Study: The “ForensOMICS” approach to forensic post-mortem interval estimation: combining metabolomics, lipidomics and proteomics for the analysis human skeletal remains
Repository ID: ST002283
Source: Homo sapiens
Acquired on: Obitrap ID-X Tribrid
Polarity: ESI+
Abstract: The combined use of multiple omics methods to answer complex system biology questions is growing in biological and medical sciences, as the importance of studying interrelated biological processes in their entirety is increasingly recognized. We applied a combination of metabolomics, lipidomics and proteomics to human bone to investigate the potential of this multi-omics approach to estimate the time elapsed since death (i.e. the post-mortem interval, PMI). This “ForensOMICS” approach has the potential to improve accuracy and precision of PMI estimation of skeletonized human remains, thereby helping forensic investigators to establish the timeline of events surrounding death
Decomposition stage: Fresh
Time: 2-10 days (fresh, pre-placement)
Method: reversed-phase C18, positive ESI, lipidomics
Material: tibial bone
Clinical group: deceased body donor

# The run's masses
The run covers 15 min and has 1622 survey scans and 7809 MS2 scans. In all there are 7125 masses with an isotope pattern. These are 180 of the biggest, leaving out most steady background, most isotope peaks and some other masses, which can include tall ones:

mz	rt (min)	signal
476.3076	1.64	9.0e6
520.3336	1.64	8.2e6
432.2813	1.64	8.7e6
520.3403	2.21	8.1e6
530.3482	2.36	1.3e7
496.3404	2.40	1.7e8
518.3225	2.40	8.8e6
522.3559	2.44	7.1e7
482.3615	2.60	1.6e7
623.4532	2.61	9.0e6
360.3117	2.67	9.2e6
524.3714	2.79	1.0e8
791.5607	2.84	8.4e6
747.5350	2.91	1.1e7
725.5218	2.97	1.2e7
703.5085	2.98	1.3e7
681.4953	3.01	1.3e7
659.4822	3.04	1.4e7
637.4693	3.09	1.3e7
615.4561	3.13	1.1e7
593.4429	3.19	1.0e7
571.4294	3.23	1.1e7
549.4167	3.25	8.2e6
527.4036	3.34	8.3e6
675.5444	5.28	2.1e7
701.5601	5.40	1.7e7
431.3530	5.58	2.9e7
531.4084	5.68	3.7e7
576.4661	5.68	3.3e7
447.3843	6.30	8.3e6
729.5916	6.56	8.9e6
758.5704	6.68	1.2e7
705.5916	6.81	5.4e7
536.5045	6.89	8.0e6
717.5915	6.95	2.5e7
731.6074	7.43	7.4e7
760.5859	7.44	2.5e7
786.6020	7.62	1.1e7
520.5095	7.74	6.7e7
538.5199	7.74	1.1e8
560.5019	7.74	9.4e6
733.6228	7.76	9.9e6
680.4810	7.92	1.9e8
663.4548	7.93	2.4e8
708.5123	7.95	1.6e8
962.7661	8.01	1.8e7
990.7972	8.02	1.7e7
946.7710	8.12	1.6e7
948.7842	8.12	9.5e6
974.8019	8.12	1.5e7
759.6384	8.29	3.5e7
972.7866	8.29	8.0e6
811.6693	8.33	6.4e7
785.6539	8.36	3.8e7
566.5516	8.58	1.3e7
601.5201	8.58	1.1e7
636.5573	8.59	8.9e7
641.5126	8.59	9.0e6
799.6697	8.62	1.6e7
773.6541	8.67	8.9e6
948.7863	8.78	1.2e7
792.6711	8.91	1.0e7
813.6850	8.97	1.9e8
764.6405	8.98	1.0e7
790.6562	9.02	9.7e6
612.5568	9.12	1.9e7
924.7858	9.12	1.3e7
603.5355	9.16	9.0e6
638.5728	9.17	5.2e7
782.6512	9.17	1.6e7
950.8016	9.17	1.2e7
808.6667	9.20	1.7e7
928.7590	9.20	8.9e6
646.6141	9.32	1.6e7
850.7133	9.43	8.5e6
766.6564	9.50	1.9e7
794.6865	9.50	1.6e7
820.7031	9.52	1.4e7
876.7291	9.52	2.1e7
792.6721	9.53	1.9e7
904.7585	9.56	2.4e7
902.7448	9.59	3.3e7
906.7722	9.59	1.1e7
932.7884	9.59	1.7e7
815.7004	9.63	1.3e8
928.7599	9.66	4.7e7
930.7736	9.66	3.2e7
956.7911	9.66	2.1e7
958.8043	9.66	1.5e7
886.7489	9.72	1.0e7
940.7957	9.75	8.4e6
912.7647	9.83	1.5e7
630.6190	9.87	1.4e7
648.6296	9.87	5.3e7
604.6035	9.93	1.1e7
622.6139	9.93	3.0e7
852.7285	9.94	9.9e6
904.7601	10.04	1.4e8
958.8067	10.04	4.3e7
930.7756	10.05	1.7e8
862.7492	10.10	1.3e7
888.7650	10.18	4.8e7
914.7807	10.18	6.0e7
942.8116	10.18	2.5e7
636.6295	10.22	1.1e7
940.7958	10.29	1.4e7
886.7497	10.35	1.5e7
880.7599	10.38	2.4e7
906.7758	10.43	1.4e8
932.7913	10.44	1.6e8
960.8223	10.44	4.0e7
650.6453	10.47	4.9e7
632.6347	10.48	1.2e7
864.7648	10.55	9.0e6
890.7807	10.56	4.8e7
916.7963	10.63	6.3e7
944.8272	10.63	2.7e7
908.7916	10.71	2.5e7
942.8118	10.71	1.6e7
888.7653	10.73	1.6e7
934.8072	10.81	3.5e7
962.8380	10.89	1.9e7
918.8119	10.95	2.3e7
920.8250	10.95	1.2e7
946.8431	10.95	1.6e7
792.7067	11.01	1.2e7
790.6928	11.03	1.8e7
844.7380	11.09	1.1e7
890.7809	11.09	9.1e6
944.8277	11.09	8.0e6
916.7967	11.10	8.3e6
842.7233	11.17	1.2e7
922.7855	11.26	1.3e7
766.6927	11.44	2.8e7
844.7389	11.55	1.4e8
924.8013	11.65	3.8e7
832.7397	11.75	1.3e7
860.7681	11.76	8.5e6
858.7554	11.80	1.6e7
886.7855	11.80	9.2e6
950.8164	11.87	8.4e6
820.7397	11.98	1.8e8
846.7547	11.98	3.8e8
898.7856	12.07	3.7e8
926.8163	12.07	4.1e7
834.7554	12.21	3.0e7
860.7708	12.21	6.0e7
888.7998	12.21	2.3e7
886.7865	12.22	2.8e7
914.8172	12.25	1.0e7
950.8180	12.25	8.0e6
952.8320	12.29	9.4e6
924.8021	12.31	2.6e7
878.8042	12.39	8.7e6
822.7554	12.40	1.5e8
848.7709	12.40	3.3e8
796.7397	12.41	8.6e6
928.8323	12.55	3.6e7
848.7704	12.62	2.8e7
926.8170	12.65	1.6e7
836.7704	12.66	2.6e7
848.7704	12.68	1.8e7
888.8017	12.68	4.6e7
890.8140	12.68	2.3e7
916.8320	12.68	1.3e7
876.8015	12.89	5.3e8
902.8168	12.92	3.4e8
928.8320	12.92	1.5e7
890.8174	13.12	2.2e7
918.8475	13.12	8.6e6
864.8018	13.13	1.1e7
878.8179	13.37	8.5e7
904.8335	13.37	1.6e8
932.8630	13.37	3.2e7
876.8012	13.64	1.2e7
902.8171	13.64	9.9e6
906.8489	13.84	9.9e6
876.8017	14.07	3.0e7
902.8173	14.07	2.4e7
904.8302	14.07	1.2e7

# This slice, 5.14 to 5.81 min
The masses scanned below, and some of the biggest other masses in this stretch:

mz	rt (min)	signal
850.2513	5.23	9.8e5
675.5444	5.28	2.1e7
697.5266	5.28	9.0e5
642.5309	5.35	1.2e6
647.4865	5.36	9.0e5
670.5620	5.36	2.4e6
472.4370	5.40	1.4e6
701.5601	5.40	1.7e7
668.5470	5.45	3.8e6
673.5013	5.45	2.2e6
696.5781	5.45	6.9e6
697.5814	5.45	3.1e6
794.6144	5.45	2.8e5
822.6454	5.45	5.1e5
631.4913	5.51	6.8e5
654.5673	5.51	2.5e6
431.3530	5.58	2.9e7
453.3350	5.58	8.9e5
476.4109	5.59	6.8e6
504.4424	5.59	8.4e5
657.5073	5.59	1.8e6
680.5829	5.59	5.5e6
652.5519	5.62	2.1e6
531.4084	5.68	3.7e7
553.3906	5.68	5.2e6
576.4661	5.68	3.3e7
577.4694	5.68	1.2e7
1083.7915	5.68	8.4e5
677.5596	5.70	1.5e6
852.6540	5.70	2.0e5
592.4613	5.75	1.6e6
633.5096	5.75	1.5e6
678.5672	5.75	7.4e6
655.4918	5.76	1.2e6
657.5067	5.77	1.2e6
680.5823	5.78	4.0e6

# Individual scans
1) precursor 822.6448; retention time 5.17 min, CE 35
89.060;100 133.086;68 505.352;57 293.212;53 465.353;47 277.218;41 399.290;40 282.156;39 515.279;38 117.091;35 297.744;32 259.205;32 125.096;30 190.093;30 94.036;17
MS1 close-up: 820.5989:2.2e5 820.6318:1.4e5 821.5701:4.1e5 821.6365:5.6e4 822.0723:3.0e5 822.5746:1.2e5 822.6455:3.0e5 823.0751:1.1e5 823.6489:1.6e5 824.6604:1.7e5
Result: Fragments with one fitting formula: 133.086 C6H13O3+, 125.096 C8H13O+, 117.091 C6H13O2+, 89.060 C4H9O2+. No formula scored well. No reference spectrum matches. The spectrum may be mixed.

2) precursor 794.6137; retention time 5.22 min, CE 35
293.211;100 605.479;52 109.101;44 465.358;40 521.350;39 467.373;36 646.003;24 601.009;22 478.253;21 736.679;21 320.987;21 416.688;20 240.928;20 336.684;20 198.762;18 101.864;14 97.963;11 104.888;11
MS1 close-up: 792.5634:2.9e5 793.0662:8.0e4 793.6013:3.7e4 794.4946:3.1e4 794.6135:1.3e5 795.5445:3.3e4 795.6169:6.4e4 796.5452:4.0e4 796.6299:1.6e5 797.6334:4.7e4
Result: Ion formula probably C46H84NO9+. This ion alone may not settle the call. (p = 0.73).
Peak formulas, by exact mass: 605.479: C37H65O6+ | 467.373: C28H51O5+ | 465.358: C28H49O5+ | 293.211: C18H29O3+ | 109.101: C8H13+

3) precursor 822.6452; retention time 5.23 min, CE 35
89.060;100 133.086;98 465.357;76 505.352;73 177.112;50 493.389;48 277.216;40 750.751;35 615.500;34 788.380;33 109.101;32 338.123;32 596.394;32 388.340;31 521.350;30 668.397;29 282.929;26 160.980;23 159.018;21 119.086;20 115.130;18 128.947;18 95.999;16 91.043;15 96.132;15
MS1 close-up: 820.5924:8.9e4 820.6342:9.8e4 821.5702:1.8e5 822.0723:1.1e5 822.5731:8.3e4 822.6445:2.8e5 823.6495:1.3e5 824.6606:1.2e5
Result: Fragments with one fitting formula: 133.086 C6H13O3+, 119.086 C9H11+, 109.101 C8H13+, 89.060 C4H9O2+. No formula scored well. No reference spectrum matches.

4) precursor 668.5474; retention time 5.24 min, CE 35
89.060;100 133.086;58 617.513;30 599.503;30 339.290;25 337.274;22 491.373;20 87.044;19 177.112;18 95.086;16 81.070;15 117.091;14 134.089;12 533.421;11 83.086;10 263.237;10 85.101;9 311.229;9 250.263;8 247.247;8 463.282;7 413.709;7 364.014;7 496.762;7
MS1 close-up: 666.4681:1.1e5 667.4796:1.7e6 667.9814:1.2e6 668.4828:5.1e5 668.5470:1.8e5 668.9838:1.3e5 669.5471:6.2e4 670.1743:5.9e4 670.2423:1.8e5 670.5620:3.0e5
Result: Likely formula C39H70O7 ([M+NH4]+, ion C39H74NO7+). (p = 0.76) The spectrum may be mixed.
Peak formulas, by exact mass: 339.290: C21H39O3+ | 337.274: C21H37O3+ | 263.237: C18H31O+ | 117.091: C6H13O2+ | 95.086: C7H11+ | 87.044: C4H7O2+ | 85.101: C6H13+ | 83.086: C6H11+ | 81.070: C6H9+

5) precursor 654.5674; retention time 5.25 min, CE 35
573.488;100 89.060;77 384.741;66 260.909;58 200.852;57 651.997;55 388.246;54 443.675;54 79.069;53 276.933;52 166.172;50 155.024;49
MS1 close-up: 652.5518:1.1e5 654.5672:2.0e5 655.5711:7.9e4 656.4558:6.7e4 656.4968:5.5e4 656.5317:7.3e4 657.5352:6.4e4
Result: Ion formula probably C39H76NO6+. This scan alone may not settle the call. Some main peaks are unassigned, so the spectrum may be mixed.

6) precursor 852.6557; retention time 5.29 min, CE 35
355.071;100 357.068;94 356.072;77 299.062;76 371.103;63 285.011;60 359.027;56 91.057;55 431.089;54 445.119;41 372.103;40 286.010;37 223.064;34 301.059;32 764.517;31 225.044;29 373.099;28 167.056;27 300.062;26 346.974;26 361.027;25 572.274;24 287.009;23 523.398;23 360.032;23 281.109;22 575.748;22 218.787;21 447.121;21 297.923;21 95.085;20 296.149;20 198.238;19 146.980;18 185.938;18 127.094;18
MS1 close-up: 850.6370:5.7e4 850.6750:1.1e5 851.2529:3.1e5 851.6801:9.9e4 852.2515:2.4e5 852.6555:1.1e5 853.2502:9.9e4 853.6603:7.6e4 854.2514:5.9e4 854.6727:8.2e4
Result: Reads as siloxane background ion. (p = 0.95) The spectrum may be mixed.

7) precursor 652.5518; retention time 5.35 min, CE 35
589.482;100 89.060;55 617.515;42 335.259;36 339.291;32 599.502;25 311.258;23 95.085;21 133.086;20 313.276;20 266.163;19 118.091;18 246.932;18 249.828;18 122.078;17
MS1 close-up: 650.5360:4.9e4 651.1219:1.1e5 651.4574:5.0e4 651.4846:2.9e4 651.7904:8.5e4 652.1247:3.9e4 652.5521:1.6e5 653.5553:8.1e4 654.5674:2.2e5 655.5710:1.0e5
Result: Ion formula C39H74NO6+; adduct and structure open. (p = 0.96).
Peak formulas, by exact mass: 617.515: C39H69O5+ (H2O + NH3 lost) | 599.502: C39H67O4+ (2 H2O + NH3 lost) | 589.482: C37H65O5+ | 339.291: C24H37N+• | 335.259: C21H35O3+ | 313.276: C22H35N+• | 311.258: C19H35O3+ | 95.085: C7H11+

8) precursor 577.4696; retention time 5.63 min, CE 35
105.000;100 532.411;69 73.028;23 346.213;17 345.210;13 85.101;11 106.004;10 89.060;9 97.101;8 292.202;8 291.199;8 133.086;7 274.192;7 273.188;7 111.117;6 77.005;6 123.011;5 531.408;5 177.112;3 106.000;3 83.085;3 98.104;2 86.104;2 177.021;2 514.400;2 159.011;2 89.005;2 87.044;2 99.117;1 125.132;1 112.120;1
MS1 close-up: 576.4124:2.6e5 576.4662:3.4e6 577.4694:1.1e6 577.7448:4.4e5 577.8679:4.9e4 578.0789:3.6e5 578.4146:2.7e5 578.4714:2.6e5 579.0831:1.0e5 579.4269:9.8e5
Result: Likely formula C32H62O5S ([M+NH4]+, ion C32H66NO5S+). (p = 0.88) Likely class: Carboxylic acids and derivatives. The selected precursor is its M+1 isotope peak.

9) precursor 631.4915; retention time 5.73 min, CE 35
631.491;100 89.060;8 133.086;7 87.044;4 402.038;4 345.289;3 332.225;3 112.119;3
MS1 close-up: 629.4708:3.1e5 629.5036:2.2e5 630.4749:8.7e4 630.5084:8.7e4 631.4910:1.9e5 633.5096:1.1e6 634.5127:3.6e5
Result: Ion formula probably C37H68NaO6+. This ion alone may not settle the call. (p = 0.63).
Peak formulas, by exact mass: 631.491: C37H68NaO6+ (precursor) | 87.044: C4H7O2+

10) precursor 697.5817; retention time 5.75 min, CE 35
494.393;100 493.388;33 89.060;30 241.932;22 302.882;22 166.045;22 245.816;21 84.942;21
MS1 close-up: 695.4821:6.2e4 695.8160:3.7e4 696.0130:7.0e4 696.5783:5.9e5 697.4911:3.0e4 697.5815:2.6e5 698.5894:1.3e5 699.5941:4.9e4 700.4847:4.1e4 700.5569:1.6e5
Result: Ion formula probably C41H78NO7+. The selected precursor is its M+1 isotope peak.

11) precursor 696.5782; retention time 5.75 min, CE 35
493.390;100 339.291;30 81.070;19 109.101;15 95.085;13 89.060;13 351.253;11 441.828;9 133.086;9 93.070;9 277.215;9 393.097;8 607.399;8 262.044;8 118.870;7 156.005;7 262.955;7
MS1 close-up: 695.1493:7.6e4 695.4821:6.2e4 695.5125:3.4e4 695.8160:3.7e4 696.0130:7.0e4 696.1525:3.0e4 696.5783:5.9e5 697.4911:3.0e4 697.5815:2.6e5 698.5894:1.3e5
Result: Ion formula probably C41H78NO7+. (p = 0.70).
Peak formulas, by exact mass: 493.390: C30H53O5+ | 351.253: C21H35O4+ | 339.291: C24H37N+• | 109.101: C8H13+ | 95.085: C7H11+ | 93.070: C7H9+ | 81.070: C6H9+

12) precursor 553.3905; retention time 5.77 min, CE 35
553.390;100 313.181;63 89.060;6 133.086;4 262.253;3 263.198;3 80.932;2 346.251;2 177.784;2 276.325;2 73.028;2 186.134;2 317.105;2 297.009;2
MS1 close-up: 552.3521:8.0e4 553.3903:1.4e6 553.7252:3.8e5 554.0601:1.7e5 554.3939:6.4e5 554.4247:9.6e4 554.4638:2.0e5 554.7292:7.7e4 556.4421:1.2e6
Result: Likely CCCCCCCCCCCCOC(=O)CCSCCC(=O)OCCCCCCC(O)CCCCC or a close isomer (C30H58O5S, [M+Na]+). This ion alone may not settle the call. (p = 0.71).
Peak formulas, by exact mass: 553.390: C30H58NaO5S+ (precursor) | 313.181: C15H30NaO3S+ | 263.198: C15H28NaO2+

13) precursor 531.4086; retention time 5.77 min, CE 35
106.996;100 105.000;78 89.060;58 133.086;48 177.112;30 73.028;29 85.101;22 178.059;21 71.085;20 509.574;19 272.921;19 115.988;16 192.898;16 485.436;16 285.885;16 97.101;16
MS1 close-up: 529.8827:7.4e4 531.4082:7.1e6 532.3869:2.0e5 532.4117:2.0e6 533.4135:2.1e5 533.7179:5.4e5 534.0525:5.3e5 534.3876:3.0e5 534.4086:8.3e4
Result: Elutes with scan 12, and together they fit one molecule, C30H58O5S, as [M+Na]+ there and [M+H]+ here. So this ion is probably C30H59O5S+.
Peak formulas, by exact mass: 105.000: C3H5O2S+ | 97.101: C7H13+ | 85.101: C6H13+ | 73.028: C3H5O2+ | 71.085: C5H11+

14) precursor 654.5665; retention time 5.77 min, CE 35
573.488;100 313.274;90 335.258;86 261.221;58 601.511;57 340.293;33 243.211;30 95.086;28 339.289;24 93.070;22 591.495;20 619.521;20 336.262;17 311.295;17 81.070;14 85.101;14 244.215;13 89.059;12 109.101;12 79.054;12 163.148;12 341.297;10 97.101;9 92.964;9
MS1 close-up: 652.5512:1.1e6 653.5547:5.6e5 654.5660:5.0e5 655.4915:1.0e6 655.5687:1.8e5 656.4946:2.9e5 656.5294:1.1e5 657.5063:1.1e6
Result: Likely formula C39H72O6 ([M+NH4]+, ion C39H76NO6+). (p = 0.82).
Peak formulas, by exact mass: 573.488: C37H65O4+ | 339.289: C21H39O3+ | 335.258: C21H35O3+ | 313.274: C19H37O3+ | 311.295: C20H39O2+ | 261.221: C18H29O+ | 243.211: C18H27+ | 163.148: C12H19+ | 109.101: C8H13+ | 97.101: C7H13+ | 95.086: C7H11+ | 93.070: C7H9+ | 85.101: C6H13+ | 81.070: C6H9+ | 79.054: C6H7+

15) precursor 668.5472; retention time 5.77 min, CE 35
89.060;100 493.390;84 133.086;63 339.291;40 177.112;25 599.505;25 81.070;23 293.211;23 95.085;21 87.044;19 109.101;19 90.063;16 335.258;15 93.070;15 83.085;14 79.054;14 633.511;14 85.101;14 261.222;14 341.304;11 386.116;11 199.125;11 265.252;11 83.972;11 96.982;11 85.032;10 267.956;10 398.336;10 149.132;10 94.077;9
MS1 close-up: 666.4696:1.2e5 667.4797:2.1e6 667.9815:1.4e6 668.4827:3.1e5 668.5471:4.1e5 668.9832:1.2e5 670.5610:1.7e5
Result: Ion formula probably C39H74NO7+. (p = 0.52) The spectrum may be mixed.
Peak formulas, by exact mass: 633.511: C39H69O6+ (H2O + NH3 lost) | 493.390: C30H53O5+ | 341.304: C21H41O3+ | 339.291: C24H37N+• | 335.258: C21H35O3+ | 293.211: C18H29O3+ | 265.252: C18H33O+ | 261.222: C18H29O+ | 149.132: C11H17+ | 109.101: C8H13+ | 95.085: C7H11+ | 93.070: C7H9+ | 87.044: C4H7O2+ | 85.101: C6H13+ | 83.085: C6H11+ | 81.070: C6H9+ | 79.054: C6H7+

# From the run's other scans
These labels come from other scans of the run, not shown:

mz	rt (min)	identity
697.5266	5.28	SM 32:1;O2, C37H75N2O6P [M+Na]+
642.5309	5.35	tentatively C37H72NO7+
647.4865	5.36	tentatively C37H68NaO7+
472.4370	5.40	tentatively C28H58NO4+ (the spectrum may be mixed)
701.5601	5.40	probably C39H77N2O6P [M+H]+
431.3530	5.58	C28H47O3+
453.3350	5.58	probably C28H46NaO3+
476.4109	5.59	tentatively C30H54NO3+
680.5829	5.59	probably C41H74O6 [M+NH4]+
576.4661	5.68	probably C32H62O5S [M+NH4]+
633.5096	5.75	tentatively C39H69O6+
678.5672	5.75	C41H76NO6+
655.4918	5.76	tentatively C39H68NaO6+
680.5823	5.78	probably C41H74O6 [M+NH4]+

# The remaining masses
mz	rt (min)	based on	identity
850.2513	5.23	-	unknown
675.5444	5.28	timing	probably [M+H]+ of the molecule that gives 697.5266 (SM 32:1;O2)
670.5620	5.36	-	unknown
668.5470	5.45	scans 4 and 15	probably C39H70O7 [M+NH4]+ (the spectrum may be mixed)
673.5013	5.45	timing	probably [M+Na]+ of the molecule that gives 668.5470 (C39H70O7)
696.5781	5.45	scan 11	tentatively C41H78NO7+
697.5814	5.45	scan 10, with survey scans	probably an isotope peak of 696.5781
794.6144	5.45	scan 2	tentatively C46H84NO9+
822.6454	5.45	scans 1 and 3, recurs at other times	unknown (perhaps background, or a peak's tail)
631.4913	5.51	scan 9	tentatively C37H68NaO6+
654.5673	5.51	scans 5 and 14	probably C39H72O6 [M+NH4]+
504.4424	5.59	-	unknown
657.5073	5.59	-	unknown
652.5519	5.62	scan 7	C39H74NO6+
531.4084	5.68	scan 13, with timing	probably [M+H]+ of the molecule that gives 553.3906 (likely CCCCCCCCCCCCOC(=O)CCSCCC(=O)OCCCCCCC(O)CCCCC or an isomer), usually a lab contaminant
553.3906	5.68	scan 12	likely CCCCCCCCCCCCOC(=O)CCSCCC(=O)OCCCCCCC(O)CCCCC or an isomer, C30H58O5S [M+Na]+, usually a lab contaminant
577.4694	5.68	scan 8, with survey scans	probably an isotope peak of 576.4661
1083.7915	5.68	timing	probably [2M+Na]+ of the molecule that gives 553.3906 (likely CCCCCCCCCCCCOC(=O)CCSCCC(=O)OCCCCCCC(O)CCCCC or an isomer), usually a lab contaminant
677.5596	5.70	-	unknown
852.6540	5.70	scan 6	probably a siloxane background ion
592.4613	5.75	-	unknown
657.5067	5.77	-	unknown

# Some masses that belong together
- At 5.28 min, 2 masses probably come from one molecule, SM 32:1;O2 (C37H75N2O6P): 697.5266 [M+Na]+ and 675.5444 [M+H]+.
- At 5.45 min, 2 masses probably come from one molecule, C39H70O7: 668.5470 [M+NH4]+ and 673.5013 [M+Na]+.
- At 5.68 min, 3 masses probably come from one molecule, likely CCCCCCCCCCCCOC(=O)CCSCCC(=O)OCCCCCCC(O)CCCCC or an isomer (C30H58O5S), usually a lab contaminant: 553.3906 [M+Na]+, 531.4084 [M+H]+ and 1083.7915 [2M+Na]+.